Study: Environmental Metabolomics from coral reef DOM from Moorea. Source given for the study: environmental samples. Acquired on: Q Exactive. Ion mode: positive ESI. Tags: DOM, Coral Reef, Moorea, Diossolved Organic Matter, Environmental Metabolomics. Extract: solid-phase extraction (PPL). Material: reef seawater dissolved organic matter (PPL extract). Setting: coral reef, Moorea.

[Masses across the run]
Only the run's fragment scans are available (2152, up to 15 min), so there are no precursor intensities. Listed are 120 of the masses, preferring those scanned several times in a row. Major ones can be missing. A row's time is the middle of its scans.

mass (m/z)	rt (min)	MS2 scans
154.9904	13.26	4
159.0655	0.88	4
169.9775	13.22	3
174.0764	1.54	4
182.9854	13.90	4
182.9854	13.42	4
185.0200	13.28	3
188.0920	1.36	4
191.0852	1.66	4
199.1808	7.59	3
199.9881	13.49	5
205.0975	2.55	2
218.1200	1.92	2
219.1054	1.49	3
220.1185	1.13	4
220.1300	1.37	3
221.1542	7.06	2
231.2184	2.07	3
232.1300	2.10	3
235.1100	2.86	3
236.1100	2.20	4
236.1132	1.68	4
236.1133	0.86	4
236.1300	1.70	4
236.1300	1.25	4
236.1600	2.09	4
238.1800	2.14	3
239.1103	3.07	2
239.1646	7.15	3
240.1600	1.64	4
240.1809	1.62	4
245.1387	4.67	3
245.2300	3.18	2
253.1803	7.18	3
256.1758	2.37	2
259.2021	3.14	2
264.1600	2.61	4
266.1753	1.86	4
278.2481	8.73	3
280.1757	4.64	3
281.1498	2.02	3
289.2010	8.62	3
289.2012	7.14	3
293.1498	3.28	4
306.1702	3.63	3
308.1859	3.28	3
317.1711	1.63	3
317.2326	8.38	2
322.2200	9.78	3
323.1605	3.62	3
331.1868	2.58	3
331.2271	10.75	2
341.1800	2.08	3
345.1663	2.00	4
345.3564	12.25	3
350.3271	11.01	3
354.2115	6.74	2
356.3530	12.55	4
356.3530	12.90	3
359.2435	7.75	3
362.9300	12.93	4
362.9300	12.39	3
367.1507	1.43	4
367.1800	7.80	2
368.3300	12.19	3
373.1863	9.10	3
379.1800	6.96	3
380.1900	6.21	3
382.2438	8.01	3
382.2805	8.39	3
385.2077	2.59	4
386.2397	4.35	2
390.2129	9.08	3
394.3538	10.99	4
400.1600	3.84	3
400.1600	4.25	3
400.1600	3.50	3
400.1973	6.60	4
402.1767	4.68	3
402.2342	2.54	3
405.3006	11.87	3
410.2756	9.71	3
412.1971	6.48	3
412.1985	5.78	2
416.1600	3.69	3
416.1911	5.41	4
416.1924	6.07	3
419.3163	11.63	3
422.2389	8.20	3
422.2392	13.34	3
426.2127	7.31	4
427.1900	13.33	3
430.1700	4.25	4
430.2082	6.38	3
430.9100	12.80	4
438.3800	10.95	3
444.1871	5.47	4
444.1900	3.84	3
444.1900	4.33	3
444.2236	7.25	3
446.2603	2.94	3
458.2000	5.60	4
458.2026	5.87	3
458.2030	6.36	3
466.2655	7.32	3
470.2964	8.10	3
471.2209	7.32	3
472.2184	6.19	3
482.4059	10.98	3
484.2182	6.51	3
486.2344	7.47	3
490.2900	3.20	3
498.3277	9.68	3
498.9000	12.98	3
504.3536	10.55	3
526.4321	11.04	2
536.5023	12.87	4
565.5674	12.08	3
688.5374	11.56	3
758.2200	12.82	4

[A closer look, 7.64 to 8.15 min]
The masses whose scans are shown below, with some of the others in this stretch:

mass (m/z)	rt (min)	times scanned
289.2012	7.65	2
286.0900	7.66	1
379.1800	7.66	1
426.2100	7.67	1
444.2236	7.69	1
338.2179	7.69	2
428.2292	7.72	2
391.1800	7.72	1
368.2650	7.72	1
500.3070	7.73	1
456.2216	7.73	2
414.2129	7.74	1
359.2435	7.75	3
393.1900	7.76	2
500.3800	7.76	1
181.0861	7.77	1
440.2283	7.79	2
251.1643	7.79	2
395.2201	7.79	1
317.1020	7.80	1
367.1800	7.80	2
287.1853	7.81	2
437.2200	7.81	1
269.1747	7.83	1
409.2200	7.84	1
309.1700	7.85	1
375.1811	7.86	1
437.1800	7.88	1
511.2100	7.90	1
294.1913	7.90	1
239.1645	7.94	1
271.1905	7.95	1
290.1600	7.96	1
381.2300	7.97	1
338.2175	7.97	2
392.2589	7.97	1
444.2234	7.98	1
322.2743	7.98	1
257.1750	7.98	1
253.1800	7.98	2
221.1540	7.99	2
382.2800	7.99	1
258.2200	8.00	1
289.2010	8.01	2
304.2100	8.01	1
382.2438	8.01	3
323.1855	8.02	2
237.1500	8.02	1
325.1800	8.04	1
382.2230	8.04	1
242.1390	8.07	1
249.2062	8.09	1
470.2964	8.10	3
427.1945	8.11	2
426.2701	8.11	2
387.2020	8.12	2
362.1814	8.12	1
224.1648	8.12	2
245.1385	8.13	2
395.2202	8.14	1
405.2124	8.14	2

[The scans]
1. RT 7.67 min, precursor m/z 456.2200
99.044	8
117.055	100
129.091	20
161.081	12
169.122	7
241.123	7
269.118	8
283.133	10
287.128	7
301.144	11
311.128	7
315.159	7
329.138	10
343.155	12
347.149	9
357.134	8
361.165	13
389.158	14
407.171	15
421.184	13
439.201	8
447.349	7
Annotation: Mass differences fit H2O + NH3 to 421.184. Low-mass fragments fit 169.122 C10H17O2+, 161.081 C7H13O4+, 129.091 C7H13O2+, 117.055 C5H9O3+, 99.044 C5H7O2+.

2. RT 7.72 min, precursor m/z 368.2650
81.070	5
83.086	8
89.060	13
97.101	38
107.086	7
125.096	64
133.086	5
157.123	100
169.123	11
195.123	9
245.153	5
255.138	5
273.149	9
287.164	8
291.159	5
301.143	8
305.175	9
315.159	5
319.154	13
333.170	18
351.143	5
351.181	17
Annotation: Likely formula C17H34O7 ([M+NH4]+, ion C17H38NO7+). Confidence 0.93.
Annotated peaks: 81.070 C6H9+ | 83.086 C6H11+ | 89.060 C4H9O2+ | 97.101 C7H13+ | 107.086 C8H11+ | 125.096 C8H13O+ | 133.086 C6H13O3+ | 157.123 C9H17O2+ | 169.123 C10H17O2+ | 195.123 C8H19O5+

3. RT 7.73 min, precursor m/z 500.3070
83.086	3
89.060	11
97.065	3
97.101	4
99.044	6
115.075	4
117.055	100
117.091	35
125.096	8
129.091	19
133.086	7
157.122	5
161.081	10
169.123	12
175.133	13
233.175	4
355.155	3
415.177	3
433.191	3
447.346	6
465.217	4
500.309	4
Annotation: Tentative formulas, best first: C22H46NO11+, score 0.75. The first would be C22H42O11 as [M+NH4]+. If C22H46NO11+: fragments: 233.175 C12H25O4+, 175.133 C9H19O3+, 169.123 C10H17O2+, 161.081 C7H13O4+, 157.122 C9H17O2+, 133.086 C6H13O3+, 129.091 C7H13O2+, 125.096 C8H13O+, 117.091 C6H13O2+, 117.055 C5H9O3+, 115.075 C6H11O2+, 99.044 C5H7O2+, 97.101 C7H13+, 89.060 C4H9O2+.

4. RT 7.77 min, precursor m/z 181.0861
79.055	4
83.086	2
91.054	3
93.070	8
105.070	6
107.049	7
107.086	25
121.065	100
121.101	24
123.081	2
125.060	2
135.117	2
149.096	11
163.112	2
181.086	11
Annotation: The ion is C10H13O3+. Confidence 1.00.
Annotated peaks: 79.055 C6H7+ | 93.070 C7H9+ | 105.070 C8H9+ | 107.049 C7H7O+ | 107.086 C8H11+ | 121.065 C8H9O+ | 181.086 C10H13O3+ precursor

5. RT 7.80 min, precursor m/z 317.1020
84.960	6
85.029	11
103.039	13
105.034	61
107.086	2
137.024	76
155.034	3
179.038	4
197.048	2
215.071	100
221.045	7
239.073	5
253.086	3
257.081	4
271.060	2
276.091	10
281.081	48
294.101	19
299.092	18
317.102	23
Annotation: Likely formula C17H16O6 ([M+H]+, ion C17H17O6+). Confidence 0.95. Likely class: Benzene and substituted derivatives.
Annotated peaks: 85.029 C4H5O2+ | 103.039 C4H7O3+ | 105.034 C7H5O+ | 137.024 C7H5O3+ | 215.071 C13H11O3+ | 221.045 C11H9O5+ | 281.081 C17H13O4+ | 299.092 C17H15O5+ | 317.102 C17H17O6+ precursor

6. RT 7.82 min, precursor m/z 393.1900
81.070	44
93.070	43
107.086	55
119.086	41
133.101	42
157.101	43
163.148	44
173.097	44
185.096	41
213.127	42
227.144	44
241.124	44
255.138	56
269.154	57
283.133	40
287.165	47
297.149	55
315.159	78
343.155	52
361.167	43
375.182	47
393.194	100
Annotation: Likely formula C21H28O7 ([M+H]+, ion C21H29O7+). Confidence 0.84.
Annotated peaks: 81.070 C6H9+ | 93.070 C7H9+ | 107.086 C8H11+ | 119.086 C9H11+ | 133.101 C10H13+ | 157.101 C12H13+ | 163.148 C12H19+ | 173.097 C12H13O+ | 185.096 C13H13O+ | 213.127 C15H17O+ | 227.144 C16H19O+ | 255.138 C17H19O2+ | 269.154 C18H21O2+ | 283.133 C18H19O3+ | 287.165 C18H23O3+ | 297.149 C19H21O3+ | 315.159 C19H23O4+ | 343.155 C20H23O5+ | 375.182 C21H27O6+ | 393.194 C21H29O7+ precursor

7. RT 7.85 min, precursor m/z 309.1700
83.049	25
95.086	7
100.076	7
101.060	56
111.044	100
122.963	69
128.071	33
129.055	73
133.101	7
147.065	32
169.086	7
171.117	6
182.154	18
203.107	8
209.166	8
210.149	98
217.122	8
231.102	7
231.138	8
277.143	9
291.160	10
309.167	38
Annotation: The ion is C17H25O5+. This scan alone may not settle the call. Confidence 0.93.
Annotated peaks: 83.049 C5H7O+ | 95.086 C7H11+ | 101.060 C5H9O2+ | 111.044 C6H7O2+ | 129.055 C6H9O3+ | 133.101 C10H13+ | 147.065 C6H11O4+ | 169.086 C9H13O3+ | 171.117 C13H15+ | 203.107 C13H15O2+ | 217.122 C14H17O2+ | 231.102 C14H15O3+ | 231.138 C15H19O2+ | 277.143 C16H21O4+ | 291.160 C17H23O4+ | 309.167 C17H25O5+ precursor

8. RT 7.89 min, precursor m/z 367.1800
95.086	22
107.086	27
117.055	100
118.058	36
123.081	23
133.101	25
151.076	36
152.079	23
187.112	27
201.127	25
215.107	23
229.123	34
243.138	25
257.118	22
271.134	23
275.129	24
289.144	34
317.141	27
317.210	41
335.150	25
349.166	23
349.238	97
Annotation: Low-mass fragments fit 151.076 C9H11O2+, 133.101 C10H13+, 123.081 C8H11O+, 117.055 C5H9O3+, 107.086 C8H11+, 95.086 C7H11+.

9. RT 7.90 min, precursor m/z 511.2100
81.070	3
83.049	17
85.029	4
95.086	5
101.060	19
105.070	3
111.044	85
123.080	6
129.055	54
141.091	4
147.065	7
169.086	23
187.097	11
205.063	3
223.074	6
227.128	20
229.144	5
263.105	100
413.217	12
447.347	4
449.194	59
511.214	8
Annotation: Best ion formula, uncertain: C27H36KO7+. Confidence 0.53.
Annotated peaks: 83.049 C5H7O+ | 95.086 C7H11+ | 101.060 C5H9O2+ | 111.044 C6H7O2+ | 123.080 C8H11O+ | 129.055 C6H9O3+ | 141.091 C8H13O2+ | 147.065 C6H11O4+ | 169.086 C9H13O3+ | 187.097 C9H15O4+ | 223.074 C10H16KO3+ | 227.128 C12H19O4+ | 229.144 C12H21O4+ | 263.105 C13H20KO3+ | 511.214 C27H36KO7+ precursor

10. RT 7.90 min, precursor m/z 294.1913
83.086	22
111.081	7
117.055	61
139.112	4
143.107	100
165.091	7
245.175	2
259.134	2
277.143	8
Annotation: Likely formula C13H24O6 ([M+NH4]+, ion C13H28NO6+). Confidence 0.82.
Annotated peaks: 83.086 C6H11+ | 111.081 C7H11O+ | 117.055 C5H9O3+ | 139.112 C9H15O+ | 143.107 C8H15O2+ | 165.091 C10H13O2+

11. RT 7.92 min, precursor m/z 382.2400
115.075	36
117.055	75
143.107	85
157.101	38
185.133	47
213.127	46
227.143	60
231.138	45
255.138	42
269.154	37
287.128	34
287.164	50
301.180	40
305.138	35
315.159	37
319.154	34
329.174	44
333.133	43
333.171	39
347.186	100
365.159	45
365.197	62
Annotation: Low-mass fragments fit 157.101 C12H13+, 143.107 C8H15O2+, 117.055 C5H9O3+, 115.075 C6H11O2+.

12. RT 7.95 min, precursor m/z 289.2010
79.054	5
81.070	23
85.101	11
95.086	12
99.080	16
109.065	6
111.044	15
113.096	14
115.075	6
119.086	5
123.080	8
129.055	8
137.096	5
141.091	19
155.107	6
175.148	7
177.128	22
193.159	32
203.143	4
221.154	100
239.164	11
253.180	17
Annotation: Likely formula C15H28O5 ([M+H]+, ion C15H29O5+). Confidence 1.00.
Annotated peaks: 79.054 C6H7+ | 81.070 C6H9+ | 85.101 C6H13+ | 95.086 C7H11+ | 99.080 C6H11O+ | 109.065 C7H9O+ | 111.044 C6H7O2+ | 113.096 C7H13O+ | 115.075 C6H11O2+ | 119.086 C9H11+ | 123.080 C8H11O+ | 129.055 C6H9O3+ | 137.096 C9H13O+ | 141.091 C8H13O2+ | 155.107 C9H15O2+ | 175.148 C13H19+ | 177.128 C12H17O+ | 193.159 C13H21O+ | 203.143 C14H19O+ | 221.154 C14H21O2+ | 239.164 C14H23O3+ | 253.180 C15H25O3+

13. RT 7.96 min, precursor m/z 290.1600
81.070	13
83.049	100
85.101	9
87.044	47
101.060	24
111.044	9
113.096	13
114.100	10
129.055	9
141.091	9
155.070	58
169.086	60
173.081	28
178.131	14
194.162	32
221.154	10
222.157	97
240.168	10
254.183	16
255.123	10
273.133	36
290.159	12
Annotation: Likely formula C13H20O6 ([M+NH4]+, ion C13H24NO6+). Confidence 0.99.
Annotated peaks: 81.070 C6H9+ | 83.049 C5H7O+ | 85.101 C6H13+ | 87.044 C4H7O2+ | 101.060 C5H9O2+ | 111.044 C6H7O2+ | 113.096 C7H13O+ | 129.055 C6H9O3+ | 141.091 C8H13O2+ | 155.070 C8H11O3+ | 169.086 C9H13O3+ | 173.081 C8H13O4+ | 255.123 C13H19O5+ | 273.133 C13H21O6+ | 290.159 C13H24NO6+ precursor
Structure candidates for C13H20O6 [M+NH4]+, most likely first: CCC1CC(=O)OC(C)CC(=O)OC(C)CC(=O)O1 0.07 | CC1CCC(=O)OC(C)CC(=O)OC(C)CC(=O)O1 (in silico) 0.06 | other 0.87

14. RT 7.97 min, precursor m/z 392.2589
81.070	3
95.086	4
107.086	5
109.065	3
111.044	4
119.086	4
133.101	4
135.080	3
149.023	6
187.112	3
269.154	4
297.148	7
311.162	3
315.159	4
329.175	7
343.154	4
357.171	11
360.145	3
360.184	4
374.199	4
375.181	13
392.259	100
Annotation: Low-mass fragments fit 135.080 C9H11O+, 133.101 C10H13+, 119.086 C9H11+, 111.044 C6H7O2+, 109.065 C7H9O+, 107.086 C8H11+, 95.086 C7H11+, 81.070 C6H9+.

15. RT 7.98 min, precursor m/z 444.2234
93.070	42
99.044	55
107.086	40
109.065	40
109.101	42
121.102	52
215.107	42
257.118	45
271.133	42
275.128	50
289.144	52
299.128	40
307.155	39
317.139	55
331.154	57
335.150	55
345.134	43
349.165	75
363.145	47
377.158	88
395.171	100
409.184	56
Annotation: Likely formula C21H30O9 ([M+NH4]+, ion C21H34NO9+). Confidence 0.96.
Annotated peaks: 93.070 C7H9+ | 99.044 C5H7O2+ | 107.086 C8H11+ | 109.065 C7H9O+ | 109.101 C8H13+ | 121.102 C9H13+ | 215.107 C14H15O2+ | 299.128 C18H19O4+ | 307.155 C17H23O5+ | 317.139 C18H21O5+ | 331.154 C19H23O5+ | 335.150 C18H23O6+ | 345.134 C19H21O6+ | 349.165 C19H25O6+ | 363.145 C19H23O7+ | 395.171 C20H27O8+

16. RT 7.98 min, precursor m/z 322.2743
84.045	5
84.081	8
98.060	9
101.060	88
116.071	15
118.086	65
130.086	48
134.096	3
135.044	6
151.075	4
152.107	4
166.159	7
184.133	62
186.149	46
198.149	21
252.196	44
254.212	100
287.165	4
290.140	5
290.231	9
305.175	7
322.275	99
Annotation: Likely formula C20H35NO2 ([M+H]+, ion C20H36NO2+). Confidence 0.89.
Annotated peaks: 84.045 C4H6NO+ | 84.081 C5H10N+ | 98.060 C5H8NO+ | 101.060 C5H9O2+ | 116.071 C5H10NO2+ | 118.086 C5H12NO2+ | 130.086 C6H12NO2+ | 135.044 C8H7O2+ | 151.075 C9H11O2+ | 152.107 C9H14NO+ | 166.159 C11H20N+ | 184.133 C10H18NO2+ | 186.149 C10H20NO2+ | 198.149 C11H20NO2+ | 252.196 C15H26NO2+ | 254.212 C15H28NO2+ | 322.275 C20H36NO2+ precursor

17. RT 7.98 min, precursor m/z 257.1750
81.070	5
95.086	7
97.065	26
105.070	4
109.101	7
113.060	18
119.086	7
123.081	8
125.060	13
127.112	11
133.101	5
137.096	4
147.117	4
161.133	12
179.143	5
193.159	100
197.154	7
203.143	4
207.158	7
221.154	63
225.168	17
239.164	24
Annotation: The ion is C14H25O4+. Confidence 1.00.
Annotated peaks: 81.070 C6H9+ | 95.086 C7H11+ | 97.065 C6H9O+ | 105.070 C8H9+ | 109.101 C8H13+ | 113.060 C6H9O2+ | 119.086 C9H11+ | 123.081 C8H11O+ | 125.060 C7H9O2+ | 127.112 C8H15O+ | 133.101 C10H13+ | 161.133 C12H17+ | 179.143 C12H19O+ | 193.159 C13H21O+ | 197.154 C12H21O2+ | 221.154 C14H21O2+ | 239.164 C14H23O3+

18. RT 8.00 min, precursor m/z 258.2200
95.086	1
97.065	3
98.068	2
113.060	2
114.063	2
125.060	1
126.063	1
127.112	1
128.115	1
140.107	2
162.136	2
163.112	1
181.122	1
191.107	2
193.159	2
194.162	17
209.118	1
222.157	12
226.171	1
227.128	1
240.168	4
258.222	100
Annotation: Low-mass fragments fit 95.086 C7H11+.

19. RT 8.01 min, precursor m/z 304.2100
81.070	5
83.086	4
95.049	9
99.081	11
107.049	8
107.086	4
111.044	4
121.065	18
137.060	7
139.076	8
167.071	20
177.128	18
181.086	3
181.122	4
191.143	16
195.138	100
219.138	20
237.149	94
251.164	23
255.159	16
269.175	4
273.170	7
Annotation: Low-mass fragments fit 99.081 C6H11O+, 95.049 C6H7O+.

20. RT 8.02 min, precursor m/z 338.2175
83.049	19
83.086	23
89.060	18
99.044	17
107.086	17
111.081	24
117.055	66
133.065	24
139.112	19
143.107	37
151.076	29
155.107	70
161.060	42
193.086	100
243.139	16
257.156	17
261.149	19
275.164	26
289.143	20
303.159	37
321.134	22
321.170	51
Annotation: Likely formula C15H28O7 ([M+NH4]+, ion C15H32NO7+). This scan alone may not settle the call. Confidence 0.92.
Annotated peaks: 83.049 C5H7O+ | 83.086 C6H11+ | 89.060 C4H9O2+ | 99.044 C5H7O2+ | 107.086 C8H11+ | 111.081 C7H11O+ | 117.055 C5H9O3+ | 133.065 C9H9O+ | 139.112 C9H15O+ | 143.107 C8H15O2+ | 151.076 C9H11O2+ | 155.107 C9H15O2+ | 161.060 C10H9O2+

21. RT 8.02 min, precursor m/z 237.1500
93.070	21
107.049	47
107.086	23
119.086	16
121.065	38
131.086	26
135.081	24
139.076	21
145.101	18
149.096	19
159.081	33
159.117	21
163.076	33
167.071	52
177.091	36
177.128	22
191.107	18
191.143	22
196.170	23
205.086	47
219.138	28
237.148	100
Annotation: The ion is C14H21O3+. Confidence 0.92.
Annotated peaks: 93.070 C7H9+ | 107.049 C7H7O+ | 107.086 C8H11+ | 119.086 C9H11+ | 121.065 C8H9O+ | 131.086 C10H11+ | 135.081 C9H11O+ | 139.076 C8H11O2+ | 145.101 C11H13+ | 149.096 C10H13O+ | 159.081 C11H11O+ | 159.117 C12H15+ | 163.076 C10H11O2+ | 167.071 C9H11O3+ | 177.091 C11H13O2+ | 177.128 C12H17O+ | 191.107 C12H15O2+ | 191.143 C13H19O+ | 219.138 C14H19O2+ | 237.148 C14H21O3+ precursor

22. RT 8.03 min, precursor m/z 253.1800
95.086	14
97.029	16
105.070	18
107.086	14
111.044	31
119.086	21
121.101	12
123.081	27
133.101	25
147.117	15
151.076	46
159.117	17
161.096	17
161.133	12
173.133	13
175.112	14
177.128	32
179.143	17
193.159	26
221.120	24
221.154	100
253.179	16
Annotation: Appears at about the same time as scan 12, and together they fit one molecule, C15H28O5, as [M+H]+ there and [M+H-2H2O]+ here. That would make the ion C15H25O3+.
Annotated peaks: 95.086 C7H11+ | 97.029 C5H5O2+ | 105.070 C8H9+ | 107.086 C8H11+ | 111.044 C6H7O2+ | 119.086 C9H11+ | 121.101 C9H13+ | 123.081 C8H11O+ | 133.101 C10H13+ | 147.117 C11H15+ | 151.076 C9H11O2+ | 159.117 C12H15+ | 161.133 C12H17+ | 173.133 C13H17+ | 175.112 C12H15O+ | 177.128 C12H17O+ | 179.143 C12H19O+ | 193.159 C13H21O+ | 221.154 C14H21O2+ | 253.179 C15H25O3+ precursor

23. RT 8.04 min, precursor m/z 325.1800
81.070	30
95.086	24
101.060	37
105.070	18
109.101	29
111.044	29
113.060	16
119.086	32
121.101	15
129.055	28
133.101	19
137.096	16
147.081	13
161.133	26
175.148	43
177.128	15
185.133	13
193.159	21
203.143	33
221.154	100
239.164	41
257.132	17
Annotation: Best ion formula, uncertain: C21H25O3+. This scan alone may not settle the call. Confidence 0.89.
Annotated peaks: 81.070 C6H9+ | 95.086 C7H11+ | 101.060 C5H9O2+ | 105.070 C8H9+ | 109.101 C8H13+ | 111.044 C6H7O2+ | 113.060 C6H9O2+ | 119.086 C9H11+ | 121.101 C9H13+ | 129.055 C6H9O3+ | 133.101 C10H13+ | 137.096 C9H13O+ | 147.081 C10H11O+ | 161.133 C12H17+ | 175.148 C13H19+ | 177.128 C12H17O+ | 185.133 C14H17+ | 193.159 C13H21O+ | 203.143 C14H19O+ | 221.154 C14H21O2+

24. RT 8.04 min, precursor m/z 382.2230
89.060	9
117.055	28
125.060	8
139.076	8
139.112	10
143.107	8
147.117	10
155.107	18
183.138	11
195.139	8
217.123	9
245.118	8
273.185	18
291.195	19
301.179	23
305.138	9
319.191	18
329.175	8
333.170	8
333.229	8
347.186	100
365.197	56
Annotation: Likely formula C20H28O6 ([M+NH4]+, ion C20H32NO6+). Confidence 0.96.
Annotated peaks: 89.060 C4H9O2+ | 117.055 C5H9O3+ | 125.060 C7H9O2+ | 139.076 C8H11O2+ | 139.112 C9H15O+ | 143.107 C8H15O2+ | 147.117 C11H15+ | 155.107 C9H15O2+ | 183.138 C11H19O2+ | 195.139 C12H19O2+ | 217.123 C14H17O2+ | 273.185 C18H25O2+ | 291.195 C18H27O3+ | 301.179 C19H25O3+ | 305.138 C17H21O5+ | 319.191 C19H27O4+ | 329.175 C20H25O4+ | 333.170 C19H25O5+ | 347.186 C20H27O5+ | 365.197 C20H29O6+

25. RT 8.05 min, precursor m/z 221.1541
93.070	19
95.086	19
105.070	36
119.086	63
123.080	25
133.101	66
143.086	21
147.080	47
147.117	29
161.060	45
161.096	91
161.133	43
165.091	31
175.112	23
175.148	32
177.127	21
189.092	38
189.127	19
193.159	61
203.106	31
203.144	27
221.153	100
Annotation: The ion is C14H21O2+. Confidence 1.00.
Annotated peaks: 93.070 C7H9+ | 95.086 C7H11+ | 105.070 C8H9+ | 119.086 C9H11+ | 123.080 C8H11O+ | 133.101 C10H13+ | 143.086 C11H11+ | 147.080 C10H11O+ | 147.117 C11H15+ | 161.096 C11H13O+ | 161.133 C12H17+ | 165.091 C10H13O2+ | 175.112 C12H15O+ | 175.148 C13H19+ | 177.127 C12H17O+ | 189.127 C13H17O+ | 193.159 C13H21O+ | 203.144 C14H19O+ | 221.153 C14H21O2+ precursor

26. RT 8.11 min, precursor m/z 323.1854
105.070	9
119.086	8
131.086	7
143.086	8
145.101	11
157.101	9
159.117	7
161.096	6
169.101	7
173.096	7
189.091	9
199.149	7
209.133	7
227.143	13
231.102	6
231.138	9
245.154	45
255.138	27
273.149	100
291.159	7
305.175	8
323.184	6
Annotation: Likely formula C18H26O5 ([M+H]+, ion C18H27O5+). Confidence 0.89.
Annotated peaks: 105.070 C8H9+ | 119.086 C9H11+ | 131.086 C10H11+ | 143.086 C11H11+ | 145.101 C11H13+ | 157.101 C12H13+ | 159.117 C12H15+ | 161.096 C11H13O+ | 169.101 C13H13+ | 173.096 C12H13O+ | 189.091 C12H13O2+ | 199.149 C15H19+ | 209.133 C16H17+ | 227.143 C16H19O+ | 231.138 C15H19O2+ | 245.154 C16H21O2+ | 255.138 C17H19O2+ | 273.149 C17H21O3+ | 291.159 C17H23O4+ | 305.175 C18H25O4+ | 323.184 C18H27O5+ precursor

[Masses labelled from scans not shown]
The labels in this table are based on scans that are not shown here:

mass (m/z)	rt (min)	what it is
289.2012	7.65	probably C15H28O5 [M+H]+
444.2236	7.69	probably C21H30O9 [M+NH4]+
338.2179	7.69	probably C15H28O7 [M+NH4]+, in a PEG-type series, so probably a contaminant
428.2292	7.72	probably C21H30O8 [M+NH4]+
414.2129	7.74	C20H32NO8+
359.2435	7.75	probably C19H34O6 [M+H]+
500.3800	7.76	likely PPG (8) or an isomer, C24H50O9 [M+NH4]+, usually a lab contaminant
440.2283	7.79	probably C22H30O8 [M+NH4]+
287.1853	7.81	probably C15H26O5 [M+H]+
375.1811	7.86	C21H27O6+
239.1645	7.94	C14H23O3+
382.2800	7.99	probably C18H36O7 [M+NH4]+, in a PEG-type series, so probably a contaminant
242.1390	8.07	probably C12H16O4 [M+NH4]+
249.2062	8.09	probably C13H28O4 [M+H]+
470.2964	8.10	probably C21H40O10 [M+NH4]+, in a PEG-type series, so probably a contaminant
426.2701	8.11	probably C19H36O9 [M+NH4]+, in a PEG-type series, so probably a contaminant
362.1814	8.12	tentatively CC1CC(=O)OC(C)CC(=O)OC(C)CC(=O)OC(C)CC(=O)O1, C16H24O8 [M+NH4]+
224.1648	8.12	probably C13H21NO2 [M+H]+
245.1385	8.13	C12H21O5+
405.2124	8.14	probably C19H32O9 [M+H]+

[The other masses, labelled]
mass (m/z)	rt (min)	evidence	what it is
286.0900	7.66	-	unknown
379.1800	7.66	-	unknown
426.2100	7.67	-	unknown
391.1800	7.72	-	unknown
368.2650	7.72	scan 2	probably C17H34O7 [M+NH4]+
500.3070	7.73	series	probably an ethoxylated polymer, in a series 44.026 Da apart in neutral mass
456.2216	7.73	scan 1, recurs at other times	unknown (perhaps background, or a peak's tail)
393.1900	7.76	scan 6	probably C21H28O7 [M+H]+
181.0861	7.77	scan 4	C10H13O3+
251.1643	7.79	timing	probably [M+H-2H2O]+ of the molecule that gives 287.1853 (C15H26O5)
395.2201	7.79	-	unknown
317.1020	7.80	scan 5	probably C17H16O6 [M+H]+
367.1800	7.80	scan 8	unknown
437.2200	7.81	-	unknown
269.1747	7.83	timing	probably [M+H-H2O]+ of the molecule that gives 287.1853 (C15H26O5)
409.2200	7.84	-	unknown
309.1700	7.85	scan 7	probably C17H25O5+
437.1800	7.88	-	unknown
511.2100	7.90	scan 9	tentatively C27H36KO7+
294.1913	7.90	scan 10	probably C13H24O6 [M+NH4]+, in a PEG-type series, so probably a contaminant
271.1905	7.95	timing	probably [M+H-H2O]+ of the molecule that gives 289.2010 (C15H28O5)
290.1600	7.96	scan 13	probably C13H20O6 [M+NH4]+
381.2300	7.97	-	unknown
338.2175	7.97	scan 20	probably C15H28O7 [M+NH4]+, in a PEG-type series, so probably a contaminant
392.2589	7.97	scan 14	unknown
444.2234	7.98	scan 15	probably C21H30O9 [M+NH4]+
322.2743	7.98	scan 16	probably C20H35NO2 [M+H]+
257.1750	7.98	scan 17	C14H25O4+
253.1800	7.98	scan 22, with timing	probably [M+H-2H2O]+ of the molecule that gives 289.2010 (C15H28O5)
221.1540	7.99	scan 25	C14H21O2+
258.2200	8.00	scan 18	unknown
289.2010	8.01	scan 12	probably C15H28O5 [M+H]+
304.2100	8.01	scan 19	unknown
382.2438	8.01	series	probably an ethoxylated polymer, in a series 44.026 Da apart in neutral mass
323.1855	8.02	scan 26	probably C18H26O5 [M+H]+
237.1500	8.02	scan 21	C14H21O3+
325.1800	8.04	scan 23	tentatively C21H25O3+
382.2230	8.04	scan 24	probably C20H28O6 [M+NH4]+
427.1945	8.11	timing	probably [M+Na]+ of the molecule that gives 405.2124 (C19H32O9)
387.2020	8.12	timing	probably [M+H-H2O]+ of the molecule that gives 405.2124 (C19H32O9)
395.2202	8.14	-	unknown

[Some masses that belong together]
- At 7.81 min, 3 masses probably come from one molecule, C15H26O5: 287.1853 [M+H]+, 269.1747 [M+H-H2O]+ and 251.1643 [M+H-2H2O]+.
- At 8.01 min, 3 masses probably come from one molecule, C15H28O5: 289.2010 [M+H]+, 271.1905 [M+H-H2O]+ and 253.1800 [M+H-2H2O]+.
- At 8.14 min, 3 masses probably come from one molecule, C19H32O9: 405.2124 [M+H]+, 427.1945 [M+Na]+ and 387.2020 [M+H-H2O]+.